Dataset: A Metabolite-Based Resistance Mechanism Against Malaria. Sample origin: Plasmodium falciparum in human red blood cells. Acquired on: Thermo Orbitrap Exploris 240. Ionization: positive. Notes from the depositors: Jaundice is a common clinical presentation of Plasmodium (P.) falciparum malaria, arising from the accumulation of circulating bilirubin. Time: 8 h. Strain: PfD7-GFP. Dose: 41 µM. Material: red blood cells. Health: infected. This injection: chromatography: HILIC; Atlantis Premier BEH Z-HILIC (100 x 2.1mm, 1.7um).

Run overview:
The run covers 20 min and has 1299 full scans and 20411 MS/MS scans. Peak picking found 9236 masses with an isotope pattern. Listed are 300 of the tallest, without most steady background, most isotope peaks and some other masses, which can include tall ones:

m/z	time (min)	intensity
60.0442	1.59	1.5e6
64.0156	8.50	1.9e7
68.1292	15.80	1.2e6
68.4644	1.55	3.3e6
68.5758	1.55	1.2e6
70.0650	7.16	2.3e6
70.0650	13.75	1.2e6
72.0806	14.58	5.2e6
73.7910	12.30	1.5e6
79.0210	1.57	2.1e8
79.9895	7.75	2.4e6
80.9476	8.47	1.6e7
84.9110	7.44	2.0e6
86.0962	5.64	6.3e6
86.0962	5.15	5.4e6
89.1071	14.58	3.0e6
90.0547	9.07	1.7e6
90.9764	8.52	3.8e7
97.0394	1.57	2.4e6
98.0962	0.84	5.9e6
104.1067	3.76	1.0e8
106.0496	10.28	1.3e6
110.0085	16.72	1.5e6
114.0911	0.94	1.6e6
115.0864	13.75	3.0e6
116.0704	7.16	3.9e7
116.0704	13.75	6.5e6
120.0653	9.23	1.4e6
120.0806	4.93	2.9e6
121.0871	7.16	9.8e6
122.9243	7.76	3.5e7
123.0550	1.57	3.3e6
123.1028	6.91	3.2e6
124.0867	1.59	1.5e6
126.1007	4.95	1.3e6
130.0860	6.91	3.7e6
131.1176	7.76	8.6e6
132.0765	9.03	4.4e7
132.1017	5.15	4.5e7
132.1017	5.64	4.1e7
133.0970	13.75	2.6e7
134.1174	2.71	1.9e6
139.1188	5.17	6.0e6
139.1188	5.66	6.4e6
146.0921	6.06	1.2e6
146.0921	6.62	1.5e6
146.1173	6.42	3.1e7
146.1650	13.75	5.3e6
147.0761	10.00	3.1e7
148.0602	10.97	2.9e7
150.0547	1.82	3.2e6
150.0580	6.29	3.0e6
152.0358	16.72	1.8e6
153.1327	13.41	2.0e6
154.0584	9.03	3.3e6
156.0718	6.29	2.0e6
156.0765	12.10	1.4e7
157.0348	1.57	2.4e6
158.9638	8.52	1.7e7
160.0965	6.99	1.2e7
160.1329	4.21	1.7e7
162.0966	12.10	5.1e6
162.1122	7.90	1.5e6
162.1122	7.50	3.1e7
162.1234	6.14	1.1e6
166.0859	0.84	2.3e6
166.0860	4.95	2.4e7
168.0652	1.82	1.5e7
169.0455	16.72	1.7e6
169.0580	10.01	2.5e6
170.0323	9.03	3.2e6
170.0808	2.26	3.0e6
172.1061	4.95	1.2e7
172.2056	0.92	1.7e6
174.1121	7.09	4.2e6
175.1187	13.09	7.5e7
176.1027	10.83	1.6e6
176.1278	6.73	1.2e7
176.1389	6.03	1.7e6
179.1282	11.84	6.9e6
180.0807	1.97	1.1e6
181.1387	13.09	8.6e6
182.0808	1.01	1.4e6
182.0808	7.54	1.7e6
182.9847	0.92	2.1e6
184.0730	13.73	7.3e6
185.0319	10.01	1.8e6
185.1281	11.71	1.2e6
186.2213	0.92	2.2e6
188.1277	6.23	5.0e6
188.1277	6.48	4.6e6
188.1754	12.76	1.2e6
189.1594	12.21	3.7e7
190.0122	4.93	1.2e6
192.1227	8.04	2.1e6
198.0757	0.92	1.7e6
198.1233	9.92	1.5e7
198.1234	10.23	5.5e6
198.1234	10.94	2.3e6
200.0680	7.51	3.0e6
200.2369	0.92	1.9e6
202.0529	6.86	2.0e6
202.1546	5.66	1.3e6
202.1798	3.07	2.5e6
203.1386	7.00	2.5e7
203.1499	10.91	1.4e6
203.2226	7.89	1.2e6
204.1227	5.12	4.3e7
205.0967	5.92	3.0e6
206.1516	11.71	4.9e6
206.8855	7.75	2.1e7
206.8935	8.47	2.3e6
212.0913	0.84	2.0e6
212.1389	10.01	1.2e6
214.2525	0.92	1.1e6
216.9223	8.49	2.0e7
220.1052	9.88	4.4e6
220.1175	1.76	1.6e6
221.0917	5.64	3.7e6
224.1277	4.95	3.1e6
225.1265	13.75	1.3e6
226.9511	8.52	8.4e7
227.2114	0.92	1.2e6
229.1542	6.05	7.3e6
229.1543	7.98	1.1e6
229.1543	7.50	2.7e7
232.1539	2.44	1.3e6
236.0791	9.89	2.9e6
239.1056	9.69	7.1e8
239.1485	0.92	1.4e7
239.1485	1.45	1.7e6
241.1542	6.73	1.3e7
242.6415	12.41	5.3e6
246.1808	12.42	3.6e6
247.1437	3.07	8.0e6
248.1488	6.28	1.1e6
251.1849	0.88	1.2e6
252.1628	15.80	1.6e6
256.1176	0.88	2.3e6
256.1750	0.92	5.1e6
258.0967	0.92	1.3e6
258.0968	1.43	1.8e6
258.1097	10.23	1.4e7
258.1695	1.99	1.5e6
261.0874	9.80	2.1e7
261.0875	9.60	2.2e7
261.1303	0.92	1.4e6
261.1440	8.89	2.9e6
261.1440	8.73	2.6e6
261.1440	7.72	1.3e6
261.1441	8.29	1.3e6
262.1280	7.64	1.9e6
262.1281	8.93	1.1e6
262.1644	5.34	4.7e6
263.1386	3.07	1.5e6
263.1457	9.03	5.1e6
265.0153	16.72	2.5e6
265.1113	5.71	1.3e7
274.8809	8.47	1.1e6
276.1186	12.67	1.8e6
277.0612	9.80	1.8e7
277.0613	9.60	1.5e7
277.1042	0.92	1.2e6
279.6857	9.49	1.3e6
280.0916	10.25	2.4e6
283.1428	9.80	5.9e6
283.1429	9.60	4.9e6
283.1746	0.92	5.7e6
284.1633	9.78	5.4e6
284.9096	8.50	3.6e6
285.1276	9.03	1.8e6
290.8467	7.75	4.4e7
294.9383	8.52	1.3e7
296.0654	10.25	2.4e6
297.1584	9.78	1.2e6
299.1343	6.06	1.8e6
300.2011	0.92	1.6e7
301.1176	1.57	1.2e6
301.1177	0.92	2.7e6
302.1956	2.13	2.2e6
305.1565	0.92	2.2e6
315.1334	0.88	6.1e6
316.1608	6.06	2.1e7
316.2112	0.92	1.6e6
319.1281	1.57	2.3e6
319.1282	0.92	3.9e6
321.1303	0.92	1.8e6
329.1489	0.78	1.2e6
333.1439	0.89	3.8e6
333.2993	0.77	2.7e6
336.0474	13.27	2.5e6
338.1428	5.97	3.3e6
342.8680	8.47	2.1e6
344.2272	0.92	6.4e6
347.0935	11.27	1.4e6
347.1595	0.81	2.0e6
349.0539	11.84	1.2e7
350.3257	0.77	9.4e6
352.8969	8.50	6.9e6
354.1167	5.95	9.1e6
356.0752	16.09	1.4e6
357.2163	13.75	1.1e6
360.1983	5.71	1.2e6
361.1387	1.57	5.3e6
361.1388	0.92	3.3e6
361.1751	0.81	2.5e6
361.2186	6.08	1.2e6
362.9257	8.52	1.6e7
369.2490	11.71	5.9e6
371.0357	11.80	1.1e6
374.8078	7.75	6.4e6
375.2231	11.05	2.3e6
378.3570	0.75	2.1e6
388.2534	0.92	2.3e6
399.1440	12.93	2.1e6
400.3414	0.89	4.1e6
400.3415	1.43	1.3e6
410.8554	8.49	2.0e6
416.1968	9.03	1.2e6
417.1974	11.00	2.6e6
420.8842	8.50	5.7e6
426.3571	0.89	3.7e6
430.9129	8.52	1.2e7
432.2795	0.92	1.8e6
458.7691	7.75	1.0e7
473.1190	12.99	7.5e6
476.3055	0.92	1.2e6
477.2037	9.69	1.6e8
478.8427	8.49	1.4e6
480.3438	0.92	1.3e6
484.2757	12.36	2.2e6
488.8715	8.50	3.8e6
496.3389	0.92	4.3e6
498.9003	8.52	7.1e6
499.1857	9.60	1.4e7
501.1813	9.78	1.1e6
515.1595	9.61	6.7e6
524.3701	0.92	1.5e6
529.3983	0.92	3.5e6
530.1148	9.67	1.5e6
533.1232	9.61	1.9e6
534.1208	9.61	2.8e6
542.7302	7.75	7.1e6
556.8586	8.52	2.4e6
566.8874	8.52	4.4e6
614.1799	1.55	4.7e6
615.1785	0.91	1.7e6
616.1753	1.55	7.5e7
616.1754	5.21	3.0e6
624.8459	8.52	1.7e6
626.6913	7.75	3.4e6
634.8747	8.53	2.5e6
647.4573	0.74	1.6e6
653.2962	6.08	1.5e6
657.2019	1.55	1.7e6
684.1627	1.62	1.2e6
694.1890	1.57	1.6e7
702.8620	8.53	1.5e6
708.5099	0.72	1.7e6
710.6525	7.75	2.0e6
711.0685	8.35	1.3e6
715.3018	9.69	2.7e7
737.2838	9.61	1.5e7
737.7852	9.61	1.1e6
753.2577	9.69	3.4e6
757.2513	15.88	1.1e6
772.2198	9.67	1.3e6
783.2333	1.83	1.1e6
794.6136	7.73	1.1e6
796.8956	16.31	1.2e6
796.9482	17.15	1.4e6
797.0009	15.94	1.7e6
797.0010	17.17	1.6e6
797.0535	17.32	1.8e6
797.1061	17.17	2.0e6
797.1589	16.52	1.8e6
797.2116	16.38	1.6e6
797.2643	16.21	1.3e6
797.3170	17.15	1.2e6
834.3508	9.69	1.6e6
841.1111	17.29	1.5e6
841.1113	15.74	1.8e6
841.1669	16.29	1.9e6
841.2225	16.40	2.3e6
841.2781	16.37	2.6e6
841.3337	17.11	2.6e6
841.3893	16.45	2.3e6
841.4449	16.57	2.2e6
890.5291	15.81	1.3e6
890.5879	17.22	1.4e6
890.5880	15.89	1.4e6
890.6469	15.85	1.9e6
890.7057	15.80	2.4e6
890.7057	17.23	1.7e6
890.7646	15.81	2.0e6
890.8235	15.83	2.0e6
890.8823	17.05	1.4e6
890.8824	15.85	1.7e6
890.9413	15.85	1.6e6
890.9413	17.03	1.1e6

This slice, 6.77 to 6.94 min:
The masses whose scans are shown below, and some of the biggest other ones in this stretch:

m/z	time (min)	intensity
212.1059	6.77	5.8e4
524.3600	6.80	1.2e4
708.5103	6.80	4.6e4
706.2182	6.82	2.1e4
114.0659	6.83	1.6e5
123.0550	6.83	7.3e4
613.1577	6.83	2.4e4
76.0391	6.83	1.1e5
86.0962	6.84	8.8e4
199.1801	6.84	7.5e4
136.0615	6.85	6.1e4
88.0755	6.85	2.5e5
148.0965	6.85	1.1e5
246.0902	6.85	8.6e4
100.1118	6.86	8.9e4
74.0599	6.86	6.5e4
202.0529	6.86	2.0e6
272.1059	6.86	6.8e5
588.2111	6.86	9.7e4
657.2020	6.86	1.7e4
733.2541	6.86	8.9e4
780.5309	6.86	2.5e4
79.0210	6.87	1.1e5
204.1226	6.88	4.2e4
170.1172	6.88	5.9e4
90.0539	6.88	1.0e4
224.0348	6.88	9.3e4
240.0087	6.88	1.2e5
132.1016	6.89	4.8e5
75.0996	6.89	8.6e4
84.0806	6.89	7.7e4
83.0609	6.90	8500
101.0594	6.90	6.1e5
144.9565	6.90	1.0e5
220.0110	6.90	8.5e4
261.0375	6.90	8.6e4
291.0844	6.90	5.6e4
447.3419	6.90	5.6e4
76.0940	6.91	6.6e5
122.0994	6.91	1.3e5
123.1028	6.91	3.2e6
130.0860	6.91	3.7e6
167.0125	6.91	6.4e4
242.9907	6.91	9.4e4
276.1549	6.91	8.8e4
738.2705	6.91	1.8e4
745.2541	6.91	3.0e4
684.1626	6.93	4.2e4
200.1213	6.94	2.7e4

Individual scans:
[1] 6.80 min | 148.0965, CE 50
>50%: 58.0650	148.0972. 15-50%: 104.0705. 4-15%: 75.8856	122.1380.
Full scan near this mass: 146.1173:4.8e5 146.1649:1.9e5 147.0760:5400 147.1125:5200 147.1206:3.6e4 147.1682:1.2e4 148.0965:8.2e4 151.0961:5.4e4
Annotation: Ion formula C6H14NO3+; adduct and structure open. Estimated probability 1.00.
Fragment ions:
  148.0972 = C6H14NO3+ precursor
  104.0705 = C4H10NO2+ (C2H4O lost)
  58.0650 = C3H8N+ (C3H6O3 lost)

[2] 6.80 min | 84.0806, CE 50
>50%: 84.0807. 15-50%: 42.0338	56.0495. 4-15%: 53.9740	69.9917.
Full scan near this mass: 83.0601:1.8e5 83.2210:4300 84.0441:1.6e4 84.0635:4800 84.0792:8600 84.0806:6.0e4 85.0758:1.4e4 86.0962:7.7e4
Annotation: Ion C5H10N+, likely [M+H]+ of C5H9N; structure open. Estimated probability 0.83.
Ranked candidates for C5H9N [M+H]+:
  Pentanenitrile, CCCCC#N (0.18)
  2-Methylbutyronitrile, CCC(C)C#N (0.07)
  1,2,3,6-Tetrahydropyridine, C1=CCNCC1 (0.06)
  none of these (0.69)
Fragment ions:
  84.0807 = C5H10N+ precursor
  56.0495 = C3H6N+ (C2H4 lost)
  42.0338 = C2H4N+ (C3H6 lost)

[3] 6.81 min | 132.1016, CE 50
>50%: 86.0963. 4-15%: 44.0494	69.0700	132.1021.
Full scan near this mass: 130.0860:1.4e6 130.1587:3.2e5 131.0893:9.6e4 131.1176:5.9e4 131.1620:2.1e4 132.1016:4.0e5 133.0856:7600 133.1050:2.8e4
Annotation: [M+H]+ of C6H13NO2; probably Leucine, CC(C)CC(N)C(=O)O or a near isomer. Estimated probability 0.82.
Fragment ions:
  132.1021 = C6H14NO2+ precursor
  86.0963 = C5H12N+ (CH2O2 lost)
  69.0700 = C5H9+ (CH5NO2 lost)
  44.0494 = C2H6N+ (C4H8O2 lost)

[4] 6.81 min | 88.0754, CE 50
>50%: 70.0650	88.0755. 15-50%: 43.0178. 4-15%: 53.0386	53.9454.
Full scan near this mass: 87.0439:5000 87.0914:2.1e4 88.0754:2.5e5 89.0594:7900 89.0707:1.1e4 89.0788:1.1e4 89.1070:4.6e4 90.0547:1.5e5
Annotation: Ion C4H10NO+, likely [M+H]+ of C4H9NO; structure open. Estimated probability 0.84.
Ranked candidates for C4H9NO [M+H]+:
  2-(1-Aziridinyl)ethanol, OCCN1CC1 (0.17)
  3-amino-2-methylprop-2-en-1-ol, CC(=CN)CO (0.03)
  3-aminobut-3-en-2-ol, C=C(N)C(C)O (0.03)
  none of these (0.77)
Fragment ions:
  88.0755 = C4H10NO+ precursor
  70.0650 = C4H8N+ (H2O lost)
  53.0386 = C4H5+ (H2O + NH3 lost)
  43.0178 = C2H3O+ (C2H7N lost)

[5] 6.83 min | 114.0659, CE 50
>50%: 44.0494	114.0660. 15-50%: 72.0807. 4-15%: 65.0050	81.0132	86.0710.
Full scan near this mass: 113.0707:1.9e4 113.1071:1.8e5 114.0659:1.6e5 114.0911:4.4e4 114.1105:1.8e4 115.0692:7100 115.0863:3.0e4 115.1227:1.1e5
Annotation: Ion C4H8N3O+, likely [M+H]+ of C4H7N3O; structure open. Estimated probability 0.85.
Fragment ions:
  114.0660 = C4H8N3O+ precursor
  86.0710 = C3H8N3+ (CO lost)
  44.0494 = C2H6N+ (C2H2N2O lost)

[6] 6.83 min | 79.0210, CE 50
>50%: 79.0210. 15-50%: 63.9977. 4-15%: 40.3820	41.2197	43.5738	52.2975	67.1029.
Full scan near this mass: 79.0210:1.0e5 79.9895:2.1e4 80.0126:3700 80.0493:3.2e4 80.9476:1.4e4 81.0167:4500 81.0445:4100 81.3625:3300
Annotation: Ion formula C2H7OS+; adduct and structure open. A better scan would help confirm this.

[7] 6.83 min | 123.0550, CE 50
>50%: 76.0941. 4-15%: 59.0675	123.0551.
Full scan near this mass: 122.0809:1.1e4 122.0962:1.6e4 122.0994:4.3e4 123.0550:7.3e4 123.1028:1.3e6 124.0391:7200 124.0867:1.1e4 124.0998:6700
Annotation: Best ion formula, uncertain: C6H7N2O+. Much of the strong signal is not assigned to this ion. The spectrum may be mixed.

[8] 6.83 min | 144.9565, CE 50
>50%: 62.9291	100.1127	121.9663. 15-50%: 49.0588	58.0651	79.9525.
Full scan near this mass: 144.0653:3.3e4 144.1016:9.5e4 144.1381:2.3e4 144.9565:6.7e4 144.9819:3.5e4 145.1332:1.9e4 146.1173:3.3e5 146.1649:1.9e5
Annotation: Likely inorganic or metal-containing ion. Estimated probability 0.80. The spectrum may be mixed.

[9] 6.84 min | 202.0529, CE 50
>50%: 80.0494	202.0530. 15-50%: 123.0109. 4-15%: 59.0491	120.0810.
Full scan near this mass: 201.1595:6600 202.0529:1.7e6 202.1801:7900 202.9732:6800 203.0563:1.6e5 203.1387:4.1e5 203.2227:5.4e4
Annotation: Ion formula C8H12NO3S+; adduct and structure open. Estimated probability 1.00. Likely class: Pyridines and derivatives.
Ranked candidates for C8H11NO3S [M+H]+:
  3-pyridin-1-ium-1-ylpropane-1-sulfonic acid, O=S(=O)([O-])CCC[n+]1ccccc1 (0.15)
  none of these (0.85)
Fragment ions:
  202.0530 = C8H12NO3S+ precursor
  123.0109 = C3H7O3S+ (C5H5N lost)
  120.0810 = C8H10N+ (H2O3S lost)
  80.0494 = C5H6N+ (C3H6O3S lost)
  59.0491 = C3H7O+ (C5H5NO2S lost)

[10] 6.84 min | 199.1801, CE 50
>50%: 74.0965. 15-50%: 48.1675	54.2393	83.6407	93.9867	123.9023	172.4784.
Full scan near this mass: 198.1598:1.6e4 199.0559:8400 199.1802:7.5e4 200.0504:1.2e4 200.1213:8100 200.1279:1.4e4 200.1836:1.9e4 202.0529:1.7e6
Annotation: Ion C11H23N2O+, likely [M+H]+ of C11H22N2O; structure open. Much of the strong signal is not assigned to this ion.

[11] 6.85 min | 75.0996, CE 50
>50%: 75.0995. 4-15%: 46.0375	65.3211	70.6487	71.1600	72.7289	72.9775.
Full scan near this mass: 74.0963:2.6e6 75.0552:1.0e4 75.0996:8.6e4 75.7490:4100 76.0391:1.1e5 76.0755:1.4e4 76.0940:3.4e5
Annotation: Ion formula C4H12N+; adduct and structure open. What was isolated is the M+1 isotope of that ion.

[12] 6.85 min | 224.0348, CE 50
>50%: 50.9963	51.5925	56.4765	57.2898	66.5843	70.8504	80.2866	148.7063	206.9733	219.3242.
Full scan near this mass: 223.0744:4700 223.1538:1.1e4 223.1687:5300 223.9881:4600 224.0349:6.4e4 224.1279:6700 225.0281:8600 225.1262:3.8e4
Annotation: Appears at about the same time as scan 9, and the two masses fit one molecule, C8H11NO3S, as [M+H]+ there and [M+Na]+ here. That would make the ion C8H11NNaO3S+.

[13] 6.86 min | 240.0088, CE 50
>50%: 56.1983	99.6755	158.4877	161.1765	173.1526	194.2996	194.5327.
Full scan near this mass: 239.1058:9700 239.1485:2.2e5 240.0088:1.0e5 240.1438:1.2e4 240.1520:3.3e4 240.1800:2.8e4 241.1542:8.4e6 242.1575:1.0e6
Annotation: Comes out with scan 9, and together they fit one molecule, C8H11NO3S, as [M+H]+ there and [M+K]+ here. So this ion is probably C8H11KNO3S+.

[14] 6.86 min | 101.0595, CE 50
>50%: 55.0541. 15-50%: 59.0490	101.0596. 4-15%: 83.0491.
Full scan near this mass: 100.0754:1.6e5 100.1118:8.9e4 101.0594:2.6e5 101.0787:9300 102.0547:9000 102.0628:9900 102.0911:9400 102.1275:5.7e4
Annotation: Ion formula C5H9O2+; adduct and structure open. Estimated probability 1.00.
Fragment ions:
  101.0596 = C5H9O2+ precursor
  83.0491 = C5H7O+ (H2O lost)
  59.0490 = C3H7O+ (C2H2O lost)
  55.0541 = C4H7+ (CH2O2 lost)

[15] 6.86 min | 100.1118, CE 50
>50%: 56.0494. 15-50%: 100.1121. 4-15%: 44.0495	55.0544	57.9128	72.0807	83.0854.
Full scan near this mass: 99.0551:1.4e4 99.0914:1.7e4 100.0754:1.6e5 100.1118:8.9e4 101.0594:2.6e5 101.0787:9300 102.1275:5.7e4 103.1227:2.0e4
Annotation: Tentatively Cyclohexylamine, NC1CCCCC1 (C6H13N, [M+H]+). Estimated probability 0.57. The spectrum may be mixed.
Ranked candidates for C6H13N [M+H]+:
  Cyclohexylamine, NC1CCCCC1 (0.57)
  none of these (0.43)
Fragment ions:
  100.1121 = C6H14N+ precursor
  83.0854 = C6H11+ (NH3 lost)
  72.0807 = C4H10N+ (C2H4 lost)
  56.0494 = C3H6N+ (C3H8 lost)
  55.0544 = C4H7+ (C2H7N lost)
  44.0495 = C2H6N+ (C4H8 lost)

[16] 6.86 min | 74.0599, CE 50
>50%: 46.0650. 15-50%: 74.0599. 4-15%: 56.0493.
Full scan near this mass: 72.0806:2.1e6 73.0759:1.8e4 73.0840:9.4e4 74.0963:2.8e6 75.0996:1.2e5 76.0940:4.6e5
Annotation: Tentatively Dimethylformamide, CN(C)C=O (C3H7NO, [M+H]+). Estimated probability 0.53. The spectrum may be mixed.
Ranked candidates for C3H7NO [M+H]+:
  Dimethylformamide, CN(C)C=O (0.53)
  N-Methylacetamide, CNC(C)=O (0.13)
  Aminoacetone, CC(=O)CN (0.04)
  Propanamide, CCC(N)=O (0.03)
  none of these (0.27)
Fragment ions:
  74.0599 = C3H8NO+ precursor
  56.0493 = C3H6N+ (H2O lost)
  46.0650 = C2H8N+ (CO lost)

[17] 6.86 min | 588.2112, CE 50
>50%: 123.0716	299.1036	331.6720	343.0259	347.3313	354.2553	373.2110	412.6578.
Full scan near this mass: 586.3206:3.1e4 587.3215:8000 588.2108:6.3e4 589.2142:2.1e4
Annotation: Ion formula C26H32FN7O6P+; adduct and structure open. A better scan would help confirm this. Much of the strong signal is not assigned to this ion.

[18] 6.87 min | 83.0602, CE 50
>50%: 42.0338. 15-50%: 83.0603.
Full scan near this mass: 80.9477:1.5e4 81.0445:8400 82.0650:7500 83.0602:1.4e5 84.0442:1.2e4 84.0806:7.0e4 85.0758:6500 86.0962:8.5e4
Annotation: Ion formula C4H7N2+; adduct and structure open. A better scan would help confirm this. Estimated probability 0.97.
Fragment ions:
  83.0603 = C4H7N2+ precursor
  42.0338 = C2H4N+ (C2H3N lost)

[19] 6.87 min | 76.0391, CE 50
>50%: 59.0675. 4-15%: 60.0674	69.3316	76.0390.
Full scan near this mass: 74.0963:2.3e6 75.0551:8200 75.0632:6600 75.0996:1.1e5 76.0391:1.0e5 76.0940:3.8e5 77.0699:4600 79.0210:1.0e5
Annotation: Best ion formula, uncertain: C2H6NO2+. A better scan would help confirm this. The spectrum may be mixed.

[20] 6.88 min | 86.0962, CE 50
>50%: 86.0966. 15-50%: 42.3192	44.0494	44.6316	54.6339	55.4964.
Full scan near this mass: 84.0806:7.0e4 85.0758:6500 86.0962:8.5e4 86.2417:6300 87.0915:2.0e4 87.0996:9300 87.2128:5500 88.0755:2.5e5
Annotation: Ion formula C5H12N+; adduct and structure open. A better scan would help confirm this.

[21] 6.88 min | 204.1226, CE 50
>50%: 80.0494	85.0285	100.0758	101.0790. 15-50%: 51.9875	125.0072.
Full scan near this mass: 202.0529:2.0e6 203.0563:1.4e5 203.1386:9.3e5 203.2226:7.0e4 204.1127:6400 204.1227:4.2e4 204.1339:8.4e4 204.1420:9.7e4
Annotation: Ion formula C9H18NO4+; adduct and structure open. Estimated probability 0.98. The spectrum may be mixed.
Fragment ions:
  100.0758 = C5H10NO+ (C4H8O3 lost)
  85.0285 = C4H5O2+ (C5H13NO2 lost)
  80.0494 = C5H6N+

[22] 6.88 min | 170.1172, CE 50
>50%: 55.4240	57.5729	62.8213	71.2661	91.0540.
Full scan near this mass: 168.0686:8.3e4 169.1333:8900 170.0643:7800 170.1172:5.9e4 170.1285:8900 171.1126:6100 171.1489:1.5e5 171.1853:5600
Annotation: Best ion formula, uncertain: C9H16NO2+. A better scan would help confirm this. Much of the strong signal is not assigned to this ion.

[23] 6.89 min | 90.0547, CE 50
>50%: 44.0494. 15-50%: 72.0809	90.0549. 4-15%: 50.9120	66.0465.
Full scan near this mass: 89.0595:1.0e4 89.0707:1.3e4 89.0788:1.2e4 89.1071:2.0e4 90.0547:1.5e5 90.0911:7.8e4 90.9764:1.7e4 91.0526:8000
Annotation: Ion C3H8NO2+, likely [M+H]+ of C3H7NO2; structure open. Estimated probability 0.84.
Ranked candidates for C3H7NO2 [M+H]+:
  Sarcosine, CNCC(=O)O (0.34)
  beta-Alanine, NCCC(=O)O (0.03)
  none of these (0.63)
Fragment ions:
  90.0549 = C3H8NO2+ precursor
  44.0494 = C2H6N+ (CH2O2 lost)

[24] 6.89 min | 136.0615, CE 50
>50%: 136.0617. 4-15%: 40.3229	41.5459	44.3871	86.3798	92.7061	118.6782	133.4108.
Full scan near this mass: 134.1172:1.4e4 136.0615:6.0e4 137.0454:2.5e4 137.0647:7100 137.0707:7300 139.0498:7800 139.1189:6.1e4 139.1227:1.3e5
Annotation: Ion formula C5H6N5+; adduct and structure open. A better scan would help confirm this.

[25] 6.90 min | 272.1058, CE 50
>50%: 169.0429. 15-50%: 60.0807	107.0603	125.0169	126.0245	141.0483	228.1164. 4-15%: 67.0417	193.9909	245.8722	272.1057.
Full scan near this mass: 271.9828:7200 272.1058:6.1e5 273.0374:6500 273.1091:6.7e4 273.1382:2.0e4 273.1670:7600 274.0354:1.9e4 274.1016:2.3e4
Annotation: Ion formula C11H18N3O3S+; adduct and structure open. Estimated probability 1.00.
Fragment ions:
  272.1057 = C11H18N3O3S+ precursor
  228.1164 = C10H18N3OS+ (CO2 lost)
  169.0429 = C7H9N2OS+ (C4H9NO2 lost)
  141.0483 = C6H9N2S+ (C5H9NO3 lost)
  126.0245 = C5H6N2S+•
  125.0169 = C5H5N2S+ (C6H13NO3 lost)
  107.0603 = C6H7N2+ (C5H11NO3S lost)
  60.0807 = C3H10N+

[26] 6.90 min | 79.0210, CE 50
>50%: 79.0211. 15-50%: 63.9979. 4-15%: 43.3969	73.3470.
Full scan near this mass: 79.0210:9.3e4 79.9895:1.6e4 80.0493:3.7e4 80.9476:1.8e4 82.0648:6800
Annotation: Ion formula C2H7OS+; adduct and structure open. A better scan would help confirm this. Estimated probability 0.98.
Ranked candidates for C2H6OS [M+H]+:
  Dimethyl sulfoxide, C[S+](C)[O-] (0.18)
  2-Mercaptoethanol, OCCS (0.03)
  none of these (0.79)

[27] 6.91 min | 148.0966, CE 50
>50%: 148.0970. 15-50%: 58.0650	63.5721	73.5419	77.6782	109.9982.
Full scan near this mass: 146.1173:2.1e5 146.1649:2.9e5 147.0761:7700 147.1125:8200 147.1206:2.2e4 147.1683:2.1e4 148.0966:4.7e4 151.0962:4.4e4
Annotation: Ion formula C6H14NO3+; adduct and structure open. A better scan would help confirm this.

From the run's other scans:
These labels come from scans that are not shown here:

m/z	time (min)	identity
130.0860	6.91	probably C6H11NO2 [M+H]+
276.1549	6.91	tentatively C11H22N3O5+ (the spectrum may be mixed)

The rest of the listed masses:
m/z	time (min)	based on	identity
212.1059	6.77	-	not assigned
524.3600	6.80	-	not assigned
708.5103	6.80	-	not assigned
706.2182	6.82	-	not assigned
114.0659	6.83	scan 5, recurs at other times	probably C4H7N3O [M+H]+ (perhaps background, or a peak's tail)
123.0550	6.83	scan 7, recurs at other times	tentatively C6H7N2O+ (the spectrum may be mixed) (perhaps background, or a peak's tail)
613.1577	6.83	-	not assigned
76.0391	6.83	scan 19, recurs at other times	tentatively C2H6NO2+ (the spectrum may be mixed) (perhaps background, or a peak's tail)
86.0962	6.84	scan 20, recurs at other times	probably C5H12N+ (perhaps background, or a peak's tail)
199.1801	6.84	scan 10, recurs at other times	probably C11H22N2O [M+H]+ (the spectrum may be mixed) (perhaps background, or a peak's tail)
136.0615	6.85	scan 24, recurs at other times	probably C5H6N5+ (perhaps background, or a peak's tail)
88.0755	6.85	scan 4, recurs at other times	probably C4H9NO [M+H]+ (perhaps background, or a peak's tail)
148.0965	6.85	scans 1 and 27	C6H14NO3+
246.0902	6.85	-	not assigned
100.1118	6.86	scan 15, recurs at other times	tentatively Cyclohexylamine, C6H13N [M+H]+ (the spectrum may be mixed), usually a lab contaminant (perhaps background, or a peak's tail)
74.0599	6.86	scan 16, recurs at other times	tentatively Dimethylformamide, C3H7NO [M+H]+ (the spectrum may be mixed), usually a lab contaminant (perhaps background, or a peak's tail)
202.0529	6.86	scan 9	C8H12NO3S+, which with 224.0348 and 240.0087 fits [M+H]+ of C8H11NO3S
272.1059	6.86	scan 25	C11H18N3O3S+
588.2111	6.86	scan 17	probably C26H32FN7O6P+ (the spectrum may be mixed)
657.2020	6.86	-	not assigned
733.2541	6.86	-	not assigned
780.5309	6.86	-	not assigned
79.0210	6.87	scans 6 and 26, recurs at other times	probably C2H7OS+ (perhaps background, or a peak's tail)
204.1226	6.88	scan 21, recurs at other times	C9H18NO4+ (the spectrum may be mixed) (perhaps background, or a peak's tail)
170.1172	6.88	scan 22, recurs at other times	tentatively C9H16NO2+ (the spectrum may be mixed) (perhaps background, or a peak's tail)
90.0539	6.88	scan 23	probably C3H7NO2 [M+H]+
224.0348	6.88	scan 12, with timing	probably [M+Na]+ of the molecule that gives 202.0529 (C8H11NO3S)
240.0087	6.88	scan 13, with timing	probably [M+K]+ of the molecule that gives 202.0529 (C8H11NO3S)
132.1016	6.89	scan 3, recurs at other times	likely Leucine or an isomer, C6H13NO2 [M+H]+ (perhaps background, or a peak's tail)
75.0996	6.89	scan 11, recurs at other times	perhaps an isotope peak of C4H12N+ (perhaps background, or a peak's tail)
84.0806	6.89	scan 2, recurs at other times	probably C5H9N [M+H]+ (perhaps background, or a peak's tail)
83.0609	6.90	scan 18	probably C4H7N2+
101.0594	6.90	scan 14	C5H9O2+
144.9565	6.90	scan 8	probably an inorganic or metal-containing ion
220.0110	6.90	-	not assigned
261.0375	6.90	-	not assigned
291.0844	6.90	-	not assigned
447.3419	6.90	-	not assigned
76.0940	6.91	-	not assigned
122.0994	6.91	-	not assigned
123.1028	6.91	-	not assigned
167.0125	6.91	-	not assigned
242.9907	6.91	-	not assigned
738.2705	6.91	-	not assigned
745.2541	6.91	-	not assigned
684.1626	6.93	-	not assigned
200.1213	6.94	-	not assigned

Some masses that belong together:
- At 6.86 min, 3 masses probably come from one molecule, C8H11NO3S: 202.0529 [M+H]+, 224.0348 [M+Na]+ and 240.0087 [M+K]+.